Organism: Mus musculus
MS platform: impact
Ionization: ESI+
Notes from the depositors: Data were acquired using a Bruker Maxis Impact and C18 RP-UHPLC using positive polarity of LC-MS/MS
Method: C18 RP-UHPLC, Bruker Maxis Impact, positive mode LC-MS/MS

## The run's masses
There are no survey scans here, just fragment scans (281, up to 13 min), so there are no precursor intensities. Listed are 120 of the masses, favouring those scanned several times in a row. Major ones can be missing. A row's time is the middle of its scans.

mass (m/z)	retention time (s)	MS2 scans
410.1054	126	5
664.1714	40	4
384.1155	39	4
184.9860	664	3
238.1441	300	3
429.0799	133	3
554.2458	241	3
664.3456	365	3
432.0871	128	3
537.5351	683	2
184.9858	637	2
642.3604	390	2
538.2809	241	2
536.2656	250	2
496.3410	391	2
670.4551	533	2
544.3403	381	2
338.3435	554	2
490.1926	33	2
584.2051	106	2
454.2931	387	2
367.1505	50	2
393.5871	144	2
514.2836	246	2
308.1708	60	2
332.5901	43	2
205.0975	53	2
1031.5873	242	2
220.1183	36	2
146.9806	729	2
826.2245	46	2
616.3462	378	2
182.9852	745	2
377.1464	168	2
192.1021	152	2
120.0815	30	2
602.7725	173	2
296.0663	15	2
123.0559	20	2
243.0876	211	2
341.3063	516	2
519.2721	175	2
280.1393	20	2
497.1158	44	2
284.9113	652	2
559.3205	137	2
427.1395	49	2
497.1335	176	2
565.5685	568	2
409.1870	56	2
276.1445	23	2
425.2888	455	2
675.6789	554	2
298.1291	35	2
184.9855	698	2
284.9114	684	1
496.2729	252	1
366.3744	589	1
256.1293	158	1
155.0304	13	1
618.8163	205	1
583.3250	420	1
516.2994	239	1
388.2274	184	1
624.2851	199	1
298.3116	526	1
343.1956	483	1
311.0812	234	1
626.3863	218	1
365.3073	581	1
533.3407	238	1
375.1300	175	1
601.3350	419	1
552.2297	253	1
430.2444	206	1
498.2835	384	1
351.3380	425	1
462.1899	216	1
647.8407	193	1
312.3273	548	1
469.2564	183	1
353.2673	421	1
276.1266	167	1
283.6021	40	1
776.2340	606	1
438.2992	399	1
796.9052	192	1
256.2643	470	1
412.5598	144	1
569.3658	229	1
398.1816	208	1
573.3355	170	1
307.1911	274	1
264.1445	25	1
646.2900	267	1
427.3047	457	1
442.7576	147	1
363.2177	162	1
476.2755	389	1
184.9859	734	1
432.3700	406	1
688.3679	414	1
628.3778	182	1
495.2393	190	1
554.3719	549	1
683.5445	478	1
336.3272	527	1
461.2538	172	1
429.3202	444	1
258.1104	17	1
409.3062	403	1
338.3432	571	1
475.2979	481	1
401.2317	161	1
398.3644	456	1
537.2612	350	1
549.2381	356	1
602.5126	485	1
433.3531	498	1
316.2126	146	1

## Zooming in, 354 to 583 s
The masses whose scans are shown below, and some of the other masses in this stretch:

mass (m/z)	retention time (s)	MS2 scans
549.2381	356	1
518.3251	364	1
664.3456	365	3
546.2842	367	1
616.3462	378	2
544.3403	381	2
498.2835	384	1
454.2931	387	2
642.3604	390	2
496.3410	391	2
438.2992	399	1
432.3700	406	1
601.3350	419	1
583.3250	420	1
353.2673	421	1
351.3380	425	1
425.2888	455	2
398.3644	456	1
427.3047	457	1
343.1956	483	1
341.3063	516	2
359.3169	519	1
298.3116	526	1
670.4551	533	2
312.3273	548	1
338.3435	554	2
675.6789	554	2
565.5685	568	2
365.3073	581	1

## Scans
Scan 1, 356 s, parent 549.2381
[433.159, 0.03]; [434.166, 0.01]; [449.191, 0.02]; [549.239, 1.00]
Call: Likely formula C34H32N2O5 ([M+H]+, ion C34H33N2O5+). Estimated probability 0.78.
Candidates for C34H32N2O5 [M+H]+, with the chance of each: 19% CCN(CCC(C)C(=O)O)c1ccc2c(c1)Oc1cc(C)c(Nc3ccccc3)cc1C21OC(=O)c2ccccc21 (in silico); 81% something else
Peak assignments: m/z 549.239 precursor; m/z 433.159 C33H21O+

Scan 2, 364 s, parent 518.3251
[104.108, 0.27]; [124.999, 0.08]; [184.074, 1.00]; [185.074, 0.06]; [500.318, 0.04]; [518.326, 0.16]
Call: lysophosphatidylcholine; LPC 18:3; C26H48NO7P; [M+H]+. The chain is known only by its carbons and double bonds.
Peak assignments: m/z 518.326 precursor; m/z 184.074 C5H15NO4P+; m/z 124.999 C2H6O4P+

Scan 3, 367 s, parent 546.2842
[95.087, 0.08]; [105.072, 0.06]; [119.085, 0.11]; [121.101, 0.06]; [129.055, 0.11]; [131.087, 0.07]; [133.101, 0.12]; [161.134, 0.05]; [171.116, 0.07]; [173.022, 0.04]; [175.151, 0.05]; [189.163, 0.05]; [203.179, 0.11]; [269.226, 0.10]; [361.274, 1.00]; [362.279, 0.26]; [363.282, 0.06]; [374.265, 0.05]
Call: Ion formula C26H45NO9P+; adduct and structure open. Estimated probability 0.99. Class: Glycerophospholipids.
Peak assignments: m/z 361.274 C23H37O3+; m/z 269.226 C20H29+; m/z 173.022 C3H10O6P+; m/z 161.134 C12H17+; m/z 133.101 C10H13+; m/z 129.055 C6H9O3+; m/z 121.101 C9H13+; m/z 119.085 C9H11+

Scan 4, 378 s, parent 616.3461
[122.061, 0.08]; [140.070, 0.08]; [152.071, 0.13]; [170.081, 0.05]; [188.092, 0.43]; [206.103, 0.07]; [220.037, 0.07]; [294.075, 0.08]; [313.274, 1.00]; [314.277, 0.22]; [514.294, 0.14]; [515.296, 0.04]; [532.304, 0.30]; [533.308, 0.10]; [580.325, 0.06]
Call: Likely formula C27H54NO12P ([M+H]+, ion C27H55NO12P+). Estimated probability 0.92.
Candidates for C27H54NO12P [M+H]+, with the chance of each: 41% CCCCCCCCCCCCCCCC(=O)OCC(O)COP(=O)(O)OCCNCC1(O)OCC(O)C(O)C1O; 13% CCCCCCCCCCCCCCCC(=O)OC(CO)COP(=O)(O)OCCNCC1(O)OCC(O)C(O)C1O; 46% something else
Peak assignments: m/z 580.325 C27H51NO10P+; m/z 532.304 C26H47NO8P+; m/z 514.294 C26H45NO7P+; m/z 313.274 C19H37O3+; m/z 294.075 C10H17NO7P+; m/z 220.037 C7H11NO5P+; m/z 206.103 C8H16NO5+; m/z 188.092 C8H14NO4+; m/z 170.081 C8H12NO3+; m/z 152.071 C8H10NO2+; m/z 140.070 C7H10NO2+; m/z 122.061 C7H8NO+

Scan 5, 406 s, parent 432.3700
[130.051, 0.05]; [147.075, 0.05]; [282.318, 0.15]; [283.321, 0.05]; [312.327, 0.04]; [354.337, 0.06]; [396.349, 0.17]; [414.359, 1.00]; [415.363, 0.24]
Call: Likely formula C24H49NO5 ([M+H]+, ion C24H50NO5+). Estimated probability 0.93. Class: Organooxygen compounds.
Peak assignments: m/z 414.359 C24H48NO4+; m/z 396.349 C24H46NO3+; m/z 354.337 C22H44NO2+; m/z 312.327 C20H42NO+; m/z 130.051 C5H8NO3+

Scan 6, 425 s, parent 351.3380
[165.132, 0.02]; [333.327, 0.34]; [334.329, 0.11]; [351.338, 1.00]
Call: Ion formula C22H43N2O+; adduct and structure open. Estimated probability 0.99.
Peak assignments: m/z 351.338 precursor; m/z 333.327 C22H41N2+

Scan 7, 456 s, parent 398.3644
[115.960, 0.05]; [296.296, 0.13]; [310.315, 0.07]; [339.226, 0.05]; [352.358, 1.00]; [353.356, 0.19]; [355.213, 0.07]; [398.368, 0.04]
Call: Likely formula C24H47NO3 ([M+H]+, ion C24H48NO3+). A better scan would help confirm this. Estimated probability 0.75.
Peak assignments: m/z 398.368 precursor; m/z 352.358 C23H46NO+; m/z 296.296 C19H38NO+

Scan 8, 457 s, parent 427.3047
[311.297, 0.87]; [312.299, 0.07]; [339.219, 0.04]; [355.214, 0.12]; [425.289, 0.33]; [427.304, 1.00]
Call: Tentative formulas, best first: C24H43O6+ 0.39. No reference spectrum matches.

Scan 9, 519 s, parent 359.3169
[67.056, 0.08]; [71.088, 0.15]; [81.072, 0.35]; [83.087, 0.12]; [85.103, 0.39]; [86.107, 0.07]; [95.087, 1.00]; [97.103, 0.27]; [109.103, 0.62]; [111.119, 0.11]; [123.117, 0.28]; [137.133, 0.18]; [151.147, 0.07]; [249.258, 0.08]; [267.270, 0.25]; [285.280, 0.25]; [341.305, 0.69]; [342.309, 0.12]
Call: Lipid MG 18:0 (C21H42O4, [M+H]+), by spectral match. Branching and the place of the chain on the backbone are not determined.
Peak assignments: m/z 341.305 C21H41O3+; m/z 285.280 C18H37O2+; m/z 267.270 C18H35O+; m/z 249.258 C18H33+; m/z 137.133 C10H17+; m/z 123.117 C9H15+; m/z 83.087 C6H11+

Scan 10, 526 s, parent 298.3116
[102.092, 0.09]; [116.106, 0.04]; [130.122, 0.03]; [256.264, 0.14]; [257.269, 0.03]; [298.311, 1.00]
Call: Likely formula C19H39NO ([M+H]+, ion C19H40NO+). Estimated probability 0.99. Class: Fatty Acyls.
Peak assignments: m/z 298.311 precursor; m/z 256.264 C16H34NO+; m/z 102.092 C5H12NO+

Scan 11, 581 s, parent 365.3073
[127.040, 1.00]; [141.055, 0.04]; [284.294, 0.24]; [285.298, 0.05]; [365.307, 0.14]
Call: Likely formula C23H40O3 ([M+H]+, ion C23H41O3+). Estimated probability 0.73.
Candidates for C23H40O3 [M+H]+, with the chance of each: 25% 4-hydroxy-6-(11-methylheptadecyl)-pyran-2-one, CCCCCCC(C)CCCCCCCCCCc1cc(O)cc(=O)o1; 7% 4-hydroxy-5-methyl-6-heptadecylpyran-2-one, CCCCCCCCCCCCCCCCCc1oc(=O)cc(O)c1C; 68% something else
Peak assignments: m/z 365.307 precursor; m/z 141.055 C7H9O3+; m/z 127.040 C6H7O3+

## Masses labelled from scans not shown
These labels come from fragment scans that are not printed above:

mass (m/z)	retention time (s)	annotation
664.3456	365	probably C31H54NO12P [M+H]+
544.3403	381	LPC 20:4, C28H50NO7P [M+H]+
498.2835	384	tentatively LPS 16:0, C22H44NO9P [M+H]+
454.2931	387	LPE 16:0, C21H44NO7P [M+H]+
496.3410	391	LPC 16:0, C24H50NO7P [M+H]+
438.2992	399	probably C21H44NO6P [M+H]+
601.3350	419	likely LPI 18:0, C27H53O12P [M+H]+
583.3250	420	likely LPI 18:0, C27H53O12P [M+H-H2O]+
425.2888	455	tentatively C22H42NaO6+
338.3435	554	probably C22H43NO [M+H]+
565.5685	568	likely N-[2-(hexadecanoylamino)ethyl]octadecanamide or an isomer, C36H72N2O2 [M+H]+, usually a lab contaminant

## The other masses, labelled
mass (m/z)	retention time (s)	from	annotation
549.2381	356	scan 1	probably C34H32N2O5 [M+H]+
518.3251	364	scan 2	LPC 18:3, C26H48NO7P [M+H]+
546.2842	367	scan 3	C26H45NO9P+
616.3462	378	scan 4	probably C27H54NO12P [M+H]+
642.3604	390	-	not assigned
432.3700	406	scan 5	probably C24H49NO5 [M+H]+
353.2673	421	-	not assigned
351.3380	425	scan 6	C22H43N2O+
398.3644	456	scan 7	probably C24H47NO3 [M+H]+
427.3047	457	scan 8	not assigned
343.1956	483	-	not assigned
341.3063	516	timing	probably [M+H-H2O]+ of the molecule that gives 359.3169 (putatively MG 18:0)
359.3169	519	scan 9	putatively MG 18:0, C21H42O4 [M+H]+
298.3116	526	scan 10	probably C19H39NO [M+H]+
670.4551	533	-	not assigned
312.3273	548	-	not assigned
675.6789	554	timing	probably [2M+H]+ of the molecule that gives 338.3435 (C22H43NO)
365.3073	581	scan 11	probably C23H40O3 [M+H]+

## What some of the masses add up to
- At 519 s, 2 masses probably come from one molecule, putatively MG 18:0 (C21H42O4): 359.3169 [M+H]+ and 341.3063 [M+H-H2O]+.
- At 554 s, 2 masses probably come from one molecule, C22H43NO: 338.3435 [M+H]+ and 675.6789 [2M+H]+.